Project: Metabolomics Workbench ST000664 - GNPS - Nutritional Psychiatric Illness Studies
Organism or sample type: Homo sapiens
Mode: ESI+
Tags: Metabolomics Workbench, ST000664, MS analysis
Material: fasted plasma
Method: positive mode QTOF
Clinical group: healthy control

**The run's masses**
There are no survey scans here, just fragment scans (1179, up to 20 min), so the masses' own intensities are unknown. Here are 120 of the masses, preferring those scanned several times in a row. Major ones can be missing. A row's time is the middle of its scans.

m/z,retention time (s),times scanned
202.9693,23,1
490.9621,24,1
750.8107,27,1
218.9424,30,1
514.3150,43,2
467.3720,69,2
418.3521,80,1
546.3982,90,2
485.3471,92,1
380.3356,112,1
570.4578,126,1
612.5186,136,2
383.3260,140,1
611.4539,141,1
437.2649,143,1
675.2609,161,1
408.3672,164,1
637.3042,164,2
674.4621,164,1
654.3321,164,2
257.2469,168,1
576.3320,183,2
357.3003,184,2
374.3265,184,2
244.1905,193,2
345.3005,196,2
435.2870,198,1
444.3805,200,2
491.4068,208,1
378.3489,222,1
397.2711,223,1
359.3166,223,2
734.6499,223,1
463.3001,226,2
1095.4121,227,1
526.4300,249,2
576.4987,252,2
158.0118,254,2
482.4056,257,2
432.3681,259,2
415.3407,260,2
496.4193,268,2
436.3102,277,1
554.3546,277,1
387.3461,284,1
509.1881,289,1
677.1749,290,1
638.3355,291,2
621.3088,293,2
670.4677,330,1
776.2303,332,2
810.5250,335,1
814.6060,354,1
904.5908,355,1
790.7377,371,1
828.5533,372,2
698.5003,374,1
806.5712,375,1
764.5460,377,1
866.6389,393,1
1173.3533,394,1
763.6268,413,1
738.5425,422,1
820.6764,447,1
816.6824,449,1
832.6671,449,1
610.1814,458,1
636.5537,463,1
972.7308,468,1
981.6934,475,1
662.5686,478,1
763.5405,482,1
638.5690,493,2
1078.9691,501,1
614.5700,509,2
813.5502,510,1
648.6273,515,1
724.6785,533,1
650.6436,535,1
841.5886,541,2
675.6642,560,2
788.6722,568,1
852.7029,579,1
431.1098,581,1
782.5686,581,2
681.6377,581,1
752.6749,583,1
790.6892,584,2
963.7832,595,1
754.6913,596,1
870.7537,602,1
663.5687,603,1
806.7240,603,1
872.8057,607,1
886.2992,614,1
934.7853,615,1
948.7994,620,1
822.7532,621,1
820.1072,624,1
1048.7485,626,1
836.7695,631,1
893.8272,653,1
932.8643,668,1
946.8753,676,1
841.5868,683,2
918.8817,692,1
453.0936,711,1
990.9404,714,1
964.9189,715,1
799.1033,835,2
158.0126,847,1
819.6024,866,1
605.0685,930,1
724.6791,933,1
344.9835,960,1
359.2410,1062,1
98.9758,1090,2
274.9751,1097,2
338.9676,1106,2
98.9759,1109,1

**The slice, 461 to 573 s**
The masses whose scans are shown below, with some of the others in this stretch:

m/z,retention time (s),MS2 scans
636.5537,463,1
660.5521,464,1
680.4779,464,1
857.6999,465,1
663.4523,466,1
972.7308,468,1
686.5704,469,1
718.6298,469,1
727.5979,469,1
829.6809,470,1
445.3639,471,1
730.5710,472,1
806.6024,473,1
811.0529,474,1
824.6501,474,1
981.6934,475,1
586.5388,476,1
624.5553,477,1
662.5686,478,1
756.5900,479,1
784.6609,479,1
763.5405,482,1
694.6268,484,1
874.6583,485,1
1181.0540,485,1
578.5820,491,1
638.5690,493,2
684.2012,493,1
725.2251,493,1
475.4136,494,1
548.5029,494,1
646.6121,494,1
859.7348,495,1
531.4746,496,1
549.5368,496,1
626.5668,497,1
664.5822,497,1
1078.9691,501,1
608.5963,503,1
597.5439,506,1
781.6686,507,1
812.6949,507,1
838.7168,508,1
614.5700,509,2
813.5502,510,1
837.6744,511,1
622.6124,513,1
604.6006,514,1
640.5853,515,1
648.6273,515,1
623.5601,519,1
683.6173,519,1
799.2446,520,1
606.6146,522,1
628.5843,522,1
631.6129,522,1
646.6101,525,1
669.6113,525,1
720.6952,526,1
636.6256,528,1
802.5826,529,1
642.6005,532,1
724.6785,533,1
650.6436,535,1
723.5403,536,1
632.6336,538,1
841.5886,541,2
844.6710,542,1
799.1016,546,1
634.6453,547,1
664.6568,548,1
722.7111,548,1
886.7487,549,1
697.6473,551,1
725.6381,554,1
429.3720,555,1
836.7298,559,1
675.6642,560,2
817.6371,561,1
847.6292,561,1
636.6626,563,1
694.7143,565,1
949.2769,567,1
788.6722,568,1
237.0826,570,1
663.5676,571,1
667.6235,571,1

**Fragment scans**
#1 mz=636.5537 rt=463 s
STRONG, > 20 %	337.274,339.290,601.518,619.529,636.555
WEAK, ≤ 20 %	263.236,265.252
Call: Lipid: DG 18:1_18:2 (C39H70O5, [M+NH4]+).
Peak assignments:
636.555: C39H74NO5+ precursor
619.529: C39H71O5+ loss of NH3
601.518: C39H69O4+ loss of H2O + NH3
339.290: C21H39O3+
337.274: C21H37O3+

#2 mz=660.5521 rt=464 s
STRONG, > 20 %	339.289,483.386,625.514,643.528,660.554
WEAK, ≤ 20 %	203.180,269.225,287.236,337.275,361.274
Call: [M+NH4]+ of DG 18:1_20:4, C41H70O5 (rule-based lipid annotation). Chain lengths come from the fragments; sn-positions and double-bond positions are open.
Peak assignments:
660.554: C41H74NO5+ precursor
643.528: C41H71O5+ loss of NH3
361.274: C23H37O3+
339.289: C21H39O3+
337.275: C21H37O3+
287.236: C20H31O+
269.225: C20H29+
203.180: C15H23+

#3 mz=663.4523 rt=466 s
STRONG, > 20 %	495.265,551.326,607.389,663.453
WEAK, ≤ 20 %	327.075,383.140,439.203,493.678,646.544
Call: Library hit: Tris(2,4-di-tert-butylphenyl)phosphate; C42H63O4P; [M+H]+; CC(C)(C)c1ccc(OP(=O)(Oc2ccc(C(C)(C)C)cc2C(C)(C)C)Oc2ccc(C(C)(C)C)cc2C(C)(C)C)c(C(C)(C)C)c1. Stereochemistry is not determined. Belongs to Organic acids and derivatives > Organic phosphoric acids and derivatives.
Peak assignments:
663.453: C42H64O4P+ precursor
607.389: C38H56O4P+ loss of C4H8
551.326: C34H48O4P+ loss of C8H16
495.265: C30H40O4P+ loss of C12H24
439.203: C26H32O4P+
383.140: C22H24O4P+

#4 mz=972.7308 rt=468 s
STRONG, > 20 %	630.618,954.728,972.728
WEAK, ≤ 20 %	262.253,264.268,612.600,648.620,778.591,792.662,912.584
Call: Hex2Cer 42:2;O2, C54H101NO13, [M+H]+ (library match). Sum composition; the individual chains are not resolved. Compound class: dihexosylceramide.
Peak assignments:
972.728: C54H102NO13+ precursor
630.618: C42H80NO2+
264.268: C18H34N+
262.253: C18H32N+

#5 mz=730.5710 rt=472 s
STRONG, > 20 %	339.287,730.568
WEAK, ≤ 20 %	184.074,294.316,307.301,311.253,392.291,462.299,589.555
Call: Level 3: C41H80NO7P | [M+H]+ | PE O-36:2 or isomer. Compound class: ether phosphatidylethanolamine.
Peak assignments:
730.568: C41H81NO7P+ precursor
589.555: C39H73O3+ loss of C2H8NO4P
462.299: C23H45NO6P+
392.291: C20H43NO4P+
339.287: C21H39O3+
294.316: C20H40N+

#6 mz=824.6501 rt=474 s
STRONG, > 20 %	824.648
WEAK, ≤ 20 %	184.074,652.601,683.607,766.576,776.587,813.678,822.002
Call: ether phosphatidylcholine; PC O-40:4; C48H90NO7P; [M+H]+. Sum composition; the individual chains are not resolved.
Peak assignments:
824.648: C48H91NO7P+ precursor
766.576: C44H81NO7P+ loss of C4H10
652.601: C44H78NO2+
184.074: C5H15NO4P+

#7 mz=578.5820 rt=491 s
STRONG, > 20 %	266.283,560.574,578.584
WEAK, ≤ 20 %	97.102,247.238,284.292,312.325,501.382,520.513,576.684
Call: Ion formula C38H76NO2+; adduct and structure open. Estimated probability 1.00.
Peak assignments:
578.584: C38H76NO2+ precursor
560.574: C38H74NO+ loss of H2O
520.513: C34H66NO2+ loss of C4H10
312.325: C20H42NO+
266.283: C18H36N+

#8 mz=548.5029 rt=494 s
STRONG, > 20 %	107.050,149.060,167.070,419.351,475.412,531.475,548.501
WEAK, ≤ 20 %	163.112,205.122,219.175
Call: Ion formula C35H66NO3+; adduct and structure open. Estimated probability 1.00. Likely class: Fatty Acyls.
Peak assignments:
548.501: C35H66NO3+ precursor
531.475: C35H63O3+ loss of NH3
475.412: C31H55O3+ loss of C4H11N
419.351: C27H47O3+ loss of C8H19N
219.175: C15H23O+
205.122: C13H17O2+
167.070: C9H11O3+
163.112: C11H15O+
149.060: C9H9O2+
107.050: C7H7O+

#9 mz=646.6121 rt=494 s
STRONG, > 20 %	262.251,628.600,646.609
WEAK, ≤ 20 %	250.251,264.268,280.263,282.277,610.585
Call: Ion formula C42H80NO3+; adduct and structure open. Estimated probability 0.99. Likely class: Sphingolipids.
Peak assignments:
646.609: C42H80NO3+ precursor
628.600: C42H78NO2+ loss of H2O
280.263: C18H34NO+
264.268: C18H34N+
262.251: C18H32N+

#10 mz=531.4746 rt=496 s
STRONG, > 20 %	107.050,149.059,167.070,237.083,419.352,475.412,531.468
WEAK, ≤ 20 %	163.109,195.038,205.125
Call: [M+H]+ of C35H62O3; probably Irganox 1076, CCCCCCCCCCCCCCCCCCOC(=O)CCc1cc(C(C)(C)C)c(O)c(C(C)(C)C)c1 or a near isomer. Estimated probability 0.76. Likely class: Fatty Acyls.
Peak assignments:
475.412: C31H55O3+ loss of C4H8
419.352: C27H47O3+ loss of C8H16
167.070: C9H11O3+
149.059: C9H9O2+
107.050: C7H7O+

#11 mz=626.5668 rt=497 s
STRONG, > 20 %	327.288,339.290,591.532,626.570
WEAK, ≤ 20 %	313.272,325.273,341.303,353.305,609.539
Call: Likely formula C38H72O5 ([M+NH4]+, ion C38H76NO5+). Estimated probability 1.00. Likely class: Glycerolipids.
Peak assignments:
626.570: C38H76NO5+ precursor
591.532: C38H71O4+ loss of H2O + NH3
353.305: C22H41O3+
341.303: C21H41O3+
339.290: C21H39O3+
327.288: C20H39O3+
325.273: C20H37O3+
313.272: C19H37O3+

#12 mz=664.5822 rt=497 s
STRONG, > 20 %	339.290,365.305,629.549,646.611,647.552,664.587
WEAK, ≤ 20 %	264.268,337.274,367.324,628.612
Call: Ion formula C41H78NO5+; adduct and structure open. Estimated probability 1.00. Likely class: Glycerolipids.
Peak assignments:
664.587: C41H78NO5+ precursor
629.549: C41H73O4+ loss of H2O + NH3
365.305: C23H41O3+
339.290: C21H39O3+
337.274: C21H37O3+
264.268: C18H34N+

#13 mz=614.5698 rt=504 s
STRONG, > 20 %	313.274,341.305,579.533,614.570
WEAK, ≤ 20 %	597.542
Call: Level 3: DG 16:0_18:0 | C37H72O5 | [M+NH4]+. The spectrum gives chain length, not branching or attachment site.
Peak assignments:
614.570: C37H76NO5+ precursor
597.542: C37H73O5+ loss of NH3
579.533: C37H71O4+ loss of H2O + NH3
341.305: C21H41O3+
313.274: C19H37O3+

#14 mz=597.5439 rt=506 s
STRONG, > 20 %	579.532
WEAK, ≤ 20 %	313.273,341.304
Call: Appears at about the same time as scan 13, and together they fit one molecule, C37H72O5, as [M+NH4]+ there and [M+H]+ here. That would make the ion C37H73O5+.
Peak assignments:
579.532: C37H71O4+ loss of H2O
341.304: C21H41O3+
313.273: C19H37O3+

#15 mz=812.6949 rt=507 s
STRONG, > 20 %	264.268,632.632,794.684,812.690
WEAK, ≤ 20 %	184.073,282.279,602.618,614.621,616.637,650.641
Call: Likely formula C48H93NO8 ([M+H]+, ion C48H94NO8+). Estimated probability 1.00. Likely class: Sphingolipids.
Peak assignments:
812.690: C48H94NO8+ precursor
794.684: C48H92NO7+ loss of H2O
650.641: C42H84NO3+ loss of C6H10O5
632.632: C42H82NO2+ loss of C6H12O6
614.621: C42H80NO+ loss of C6H14O7
264.268: C18H34N+

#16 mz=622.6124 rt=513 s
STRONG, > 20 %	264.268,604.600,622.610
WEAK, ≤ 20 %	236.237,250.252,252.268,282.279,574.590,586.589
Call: The fragments point to ceramide: Cer 18:1;O2/22:0, C40H79NO3, [M+H]+. Double-bond positions are not determined.
Peak assignments:
622.610: C40H80NO3+ precursor
604.600: C40H78NO2+ loss of H2O
586.589: C40H76NO+ loss of 2 H2O
282.279: C18H36NO+
264.268: C18H34N+
252.268: C17H34N+
236.237: C16H30N+

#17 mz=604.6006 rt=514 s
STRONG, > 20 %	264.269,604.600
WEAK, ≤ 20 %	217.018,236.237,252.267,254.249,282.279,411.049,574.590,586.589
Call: Elutes with scan 16, and the two masses fit one molecule, C40H79NO3, as [M+H]+ there and [M+H-H2O]+ here. So this ion is probably C40H78NO2+.
Peak assignments:
604.600: C40H78NO2+ precursor
586.589: C40H76NO+ loss of H2O
574.590: C39H76NO+ loss of CH2O
282.279: C18H36NO+
264.269: C18H34N+
254.249: C16H32NO+
252.267: C17H34N+
236.237: C16H30N+

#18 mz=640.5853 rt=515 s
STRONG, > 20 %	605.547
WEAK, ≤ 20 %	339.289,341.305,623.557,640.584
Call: Likely formula C39H74O5 ([M+NH4]+, ion C39H78NO5+). Estimated probability 1.00. Likely class: Glycerolipids.
Peak assignments:
640.584: C39H78NO5+ precursor
605.547: C39H73O4+ loss of H2O + NH3
341.305: C21H41O3+
339.289: C21H39O3+

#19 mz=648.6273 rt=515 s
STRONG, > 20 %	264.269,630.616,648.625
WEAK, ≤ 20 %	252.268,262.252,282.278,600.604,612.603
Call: ceramide; Cer 18:1;O2/24:1; C42H81NO3; [M+H]+.
Peak assignments:
648.625: C42H82NO3+ precursor
630.616: C42H80NO2+ loss of H2O
282.278: C18H36NO+
264.269: C18H34N+
262.252: C18H32N+

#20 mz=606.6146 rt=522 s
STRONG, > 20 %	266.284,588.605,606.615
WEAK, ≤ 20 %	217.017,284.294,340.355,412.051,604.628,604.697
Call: Ion formula C40H80NO2+; adduct and structure open. Estimated probability 1.00. Likely class: Sphingolipids.
Peak assignments:
606.615: C40H80NO2+ precursor
588.605: C40H78NO+ loss of H2O
340.355: C22H46NO+
284.294: C18H38NO+
266.284: C18H36N+

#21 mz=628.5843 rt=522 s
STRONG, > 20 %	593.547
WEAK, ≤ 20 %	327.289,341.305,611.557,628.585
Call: Likely formula C38H74O5 ([M+NH4]+, ion C38H78NO5+). Estimated probability 0.99. Likely class: Glycerolipids.
Peak assignments:
628.585: C38H78NO5+ precursor
593.547: C38H73O4+ loss of H2O + NH3
341.305: C21H41O3+
327.289: C20H39O3+

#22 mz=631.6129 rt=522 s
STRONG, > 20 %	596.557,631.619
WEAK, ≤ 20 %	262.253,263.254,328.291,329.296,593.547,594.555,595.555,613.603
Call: Candidate ion formulas, none certain: C41H79N2O2+ 0.40.

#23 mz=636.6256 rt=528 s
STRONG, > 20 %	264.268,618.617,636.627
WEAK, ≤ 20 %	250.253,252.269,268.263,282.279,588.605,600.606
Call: Fragments are those of a ceramide. Mass fits Cer 41:1;O2, C41H81NO3, as [M+H]+. Sum composition; the individual chains are not resolved.
Peak assignments:
636.627: C41H82NO3+ precursor
618.617: C41H80NO2+ loss of H2O
600.606: C41H78NO+ loss of 2 H2O
282.279: C18H36NO+
264.268: C18H34N+
250.253: C17H32N+

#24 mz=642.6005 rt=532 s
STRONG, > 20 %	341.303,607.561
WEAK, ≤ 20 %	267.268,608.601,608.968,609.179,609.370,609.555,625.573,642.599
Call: DG 18:0_18:0, C39H76O5, [M+NH4]+; diacylglycerol by its class-specific fragments. The spectrum gives chain length, not branching or attachment site.
Peak assignments:
642.599: C39H80NO5+ precursor
625.573: C39H77O5+ loss of NH3
341.303: C21H41O3+
267.268: C18H35O+

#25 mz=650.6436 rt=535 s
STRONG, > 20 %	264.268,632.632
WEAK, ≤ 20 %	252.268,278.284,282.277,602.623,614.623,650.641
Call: Fragments are those of a ceramide. Mass fits Cer 18:1;O2/24:0, C42H83NO3, as [M+H]+.
Peak assignments:
650.641: C42H84NO3+ precursor
632.632: C42H82NO2+ loss of H2O
614.623: C42H80NO+ loss of 2 H2O
282.277: C18H36NO+
264.268: C18H34N+
252.268: C17H34N+

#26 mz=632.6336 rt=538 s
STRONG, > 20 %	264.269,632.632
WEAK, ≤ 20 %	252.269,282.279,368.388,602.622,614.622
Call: Comes out with scan 25, and together they fit one molecule, C42H83NO3, as [M+H]+ there and [M+H-H2O]+ here. The ion is then C42H82NO2+.
Peak assignments:
632.632: C42H82NO2+ precursor
614.622: C42H80NO+ loss of H2O
602.622: C41H80NO+ loss of CH2O
282.279: C18H36NO+
264.269: C18H34N+
252.269: C17H34N+

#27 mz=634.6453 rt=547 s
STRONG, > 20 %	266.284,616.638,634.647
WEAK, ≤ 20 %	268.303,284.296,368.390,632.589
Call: Ion formula C42H84NO2+; adduct and structure open. Estimated probability 1.00.
Peak assignments:
634.647: C42H84NO2+ precursor
616.638: C42H82NO+ loss of H2O
368.390: C24H50NO+
284.296: C18H38NO+
266.284: C18H36N+

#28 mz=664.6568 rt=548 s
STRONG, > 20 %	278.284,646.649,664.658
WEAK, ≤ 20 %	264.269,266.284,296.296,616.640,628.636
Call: Likely formula C43H85NO3 ([M+H]+, ion C43H86NO3+). Estimated probability 0.99. Likely class: Sphingolipids.
Peak assignments:
664.658: C43H86NO3+ precursor
646.649: C43H84NO2+ loss of H2O
628.636: C43H82NO+ loss of 2 H2O
296.296: C19H38NO+
278.284: C19H36N+
264.269: C18H34N+

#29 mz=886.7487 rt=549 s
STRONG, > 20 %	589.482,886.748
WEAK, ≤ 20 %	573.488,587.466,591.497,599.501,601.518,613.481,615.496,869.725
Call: Best ion formula, uncertain: C55H100NO7+.
Peak assignments:
886.748: C55H100NO7+ precursor
869.725: C55H97O7+ loss of NH3
615.496: C39H67O5+
613.481: C39H65O5+
601.518: C39H69O4+
599.501: C39H67O4+
591.497: C37H67O5+
589.482: C37H65O5+
587.466: C37H63O5+
573.488: C37H65O4+

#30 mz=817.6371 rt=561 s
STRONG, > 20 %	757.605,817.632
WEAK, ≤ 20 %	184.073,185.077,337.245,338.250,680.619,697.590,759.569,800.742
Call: Best ion formula, uncertain: C51H86NaO6+. Another ion of the same compound would help confirm this.

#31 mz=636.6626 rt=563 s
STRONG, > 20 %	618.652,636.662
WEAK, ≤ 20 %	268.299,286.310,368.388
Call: [M+H]+ of C42H85NO2; a weak lead is N-[(2S,3R)-3-hydroxyoctadecan-2-yl]tetracosanamide, CCCCCCCCCCCCCCCCCCCCCCCC(=O)NC(C)C(O)CCCCCCCCCCCCCCC or something close to it. Estimated probability 0.53.
Peak assignments:
636.662: C42H86NO2+ precursor
618.652: C42H84NO+ loss of H2O
368.388: C24H50NO+
286.310: C18H40NO+
268.299: C18H38N+

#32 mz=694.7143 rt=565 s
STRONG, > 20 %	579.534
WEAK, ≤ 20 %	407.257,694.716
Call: Likely inorganic or metal-containing ion. Estimated probability 0.80.

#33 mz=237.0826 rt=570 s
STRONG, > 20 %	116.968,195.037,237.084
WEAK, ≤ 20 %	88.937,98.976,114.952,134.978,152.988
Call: Likely inorganic or metal-containing ion. Estimated probability 0.93.

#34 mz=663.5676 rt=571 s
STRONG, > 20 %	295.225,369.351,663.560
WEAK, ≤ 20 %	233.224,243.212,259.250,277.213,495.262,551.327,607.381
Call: Candidate ion formulas, none certain: C40H75N2O5+ 0.10.

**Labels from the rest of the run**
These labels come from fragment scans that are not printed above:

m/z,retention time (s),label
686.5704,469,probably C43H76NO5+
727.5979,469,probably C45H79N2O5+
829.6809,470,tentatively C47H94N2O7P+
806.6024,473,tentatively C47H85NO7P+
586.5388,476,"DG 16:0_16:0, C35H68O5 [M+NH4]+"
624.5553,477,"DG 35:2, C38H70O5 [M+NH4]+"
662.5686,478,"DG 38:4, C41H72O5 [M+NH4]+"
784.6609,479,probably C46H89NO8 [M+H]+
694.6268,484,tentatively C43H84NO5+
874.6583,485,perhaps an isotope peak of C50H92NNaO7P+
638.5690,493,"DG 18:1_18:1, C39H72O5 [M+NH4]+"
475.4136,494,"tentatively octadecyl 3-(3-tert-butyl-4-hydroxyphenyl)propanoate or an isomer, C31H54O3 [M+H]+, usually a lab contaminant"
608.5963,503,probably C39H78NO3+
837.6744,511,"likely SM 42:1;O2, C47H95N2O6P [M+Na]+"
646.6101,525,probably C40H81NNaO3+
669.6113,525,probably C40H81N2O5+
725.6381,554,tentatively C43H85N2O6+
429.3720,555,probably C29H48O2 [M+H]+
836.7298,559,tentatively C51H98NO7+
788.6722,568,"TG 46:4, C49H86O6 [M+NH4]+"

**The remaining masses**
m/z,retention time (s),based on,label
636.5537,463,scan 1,"DG 18:1_18:2, C39H70O5 [M+NH4]+"
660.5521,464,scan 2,"DG 18:1_20:4, C41H70O5 [M+NH4]+"
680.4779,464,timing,"probably [M+NH4]+ of the molecule that gives 663.4523 (putatively Tris(2,4-di-tert-butylphenyl)phosphate), usually a lab contaminant"
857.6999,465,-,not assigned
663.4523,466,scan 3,"putatively Tris(2,4-di-tert-butylphenyl)phosphate, C42H63O4P [M+H]+, usually a lab contaminant"
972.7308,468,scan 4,"putatively Hex2Cer 42:2;O2, C54H101NO13 [M+H]+"
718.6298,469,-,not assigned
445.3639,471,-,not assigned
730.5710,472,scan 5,"tentatively PE O-36:2 or an isomer, C41H80NO7P [M+H]+"
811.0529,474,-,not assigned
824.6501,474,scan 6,"PC O-40:4, C48H90NO7P [M+H]+"
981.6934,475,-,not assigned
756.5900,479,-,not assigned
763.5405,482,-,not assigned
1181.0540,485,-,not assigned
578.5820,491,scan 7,C38H76NO2+
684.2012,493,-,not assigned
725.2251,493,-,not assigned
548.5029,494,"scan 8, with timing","probably [M+NH4]+ of the molecule that gives 531.4746 (likely Irganox 1076 or an isomer), usually a lab contaminant"
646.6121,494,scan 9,C42H80NO3+
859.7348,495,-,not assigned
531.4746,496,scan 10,"likely Irganox 1076 or an isomer, C35H62O3 [M+H]+, usually a lab contaminant"
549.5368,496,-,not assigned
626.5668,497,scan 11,probably C38H72O5 [M+NH4]+
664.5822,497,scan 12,C41H78NO5+
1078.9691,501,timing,"probably [2M+NH4]+ of the molecule that gives 531.4746 (likely Irganox 1076 or an isomer), usually a lab contaminant"
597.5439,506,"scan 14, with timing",probably [M+H]+ of the molecule that gives 614.5700 (DG 16:0_18:0)
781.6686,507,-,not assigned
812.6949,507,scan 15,probably C48H93NO8 [M+H]+
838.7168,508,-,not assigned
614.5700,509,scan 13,"DG 16:0_18:0, C37H72O5 [M+NH4]+"
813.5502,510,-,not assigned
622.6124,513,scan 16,"Cer 18:1;O2/22:0, C40H79NO3 [M+H]+"
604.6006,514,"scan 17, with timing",probably [M+H-H2O]+ of the molecule that gives 622.6124 (Cer 18:1;O2/22:0)
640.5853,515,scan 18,probably C39H74O5 [M+NH4]+
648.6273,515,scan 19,"Cer 18:1;O2/24:1, C42H81NO3 [M+H]+"
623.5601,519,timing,probably [M+H]+ of the molecule that gives 640.5853 (C39H74O5)
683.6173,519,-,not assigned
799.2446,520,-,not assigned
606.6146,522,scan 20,C40H80NO2+
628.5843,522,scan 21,probably C38H74O5 [M+NH4]+
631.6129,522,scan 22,not assigned
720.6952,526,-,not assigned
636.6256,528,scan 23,"Cer 41:1;O2, C41H81NO3 [M+H]+"
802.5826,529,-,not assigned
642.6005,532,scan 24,"DG 18:0_18:0, C39H76O5 [M+NH4]+"
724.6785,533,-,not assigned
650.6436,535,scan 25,"Cer 18:1;O2/24:0, C42H83NO3 [M+H]+"
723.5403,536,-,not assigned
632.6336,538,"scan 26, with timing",probably [M+H-H2O]+ of the molecule that gives 650.6436 (Cer 18:1;O2/24:0)
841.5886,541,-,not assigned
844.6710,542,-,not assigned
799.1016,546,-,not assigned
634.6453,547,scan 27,C42H84NO2+
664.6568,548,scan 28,probably C43H85NO3 [M+H]+
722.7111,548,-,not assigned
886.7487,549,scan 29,tentatively C55H100NO7+
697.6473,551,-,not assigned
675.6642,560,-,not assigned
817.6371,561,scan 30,tentatively C51H86NaO6+
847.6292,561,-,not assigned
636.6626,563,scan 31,"tentatively N-[(2S,3R)-3-hydroxyoctadecan-2-yl]tetracosanamide or an isomer, C42H85NO2 [M+H]+"
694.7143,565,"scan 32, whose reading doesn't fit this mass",not assigned
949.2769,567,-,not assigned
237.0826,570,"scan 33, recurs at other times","probably an inorganic or metal-containing ion (perhaps background, or a peak's tail)"
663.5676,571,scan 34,not assigned
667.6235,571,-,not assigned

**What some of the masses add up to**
- At 466 s, 2 masses probably come from one molecule, putatively Tris(2,4-di-tert-butylphenyl)phosphate (C42H63O4P), usually a lab contaminant: 663.4523 [M+H]+ and 680.4779 [M+NH4]+.
- At 496 s, 3 masses probably come from one molecule, likely Irganox 1076 or an isomer (C35H62O3), usually a lab contaminant: 531.4746 [M+H]+, 548.5029 [M+NH4]+ and 1078.9691 [2M+NH4]+.
- At 509 s, 2 masses probably come from one molecule, DG 16:0_18:0 (C37H72O5): 614.5700 [M+NH4]+ and 597.5439 [M+H]+.
- At 513 s, 2 masses probably come from one molecule, Cer 18:1;O2/22:0 (C40H79NO3): 622.6124 [M+H]+ and 604.6006 [M+H-H2O]+.
- At 515 s, 2 masses probably come from one molecule, C39H74O5: 640.5853 [M+NH4]+ and 623.5601 [M+H]+.
- At 535 s, 2 masses probably come from one molecule, Cer 18:1;O2/24:0 (C42H83NO3): 650.6436 [M+H]+ and 632.6336 [M+H-H2O]+.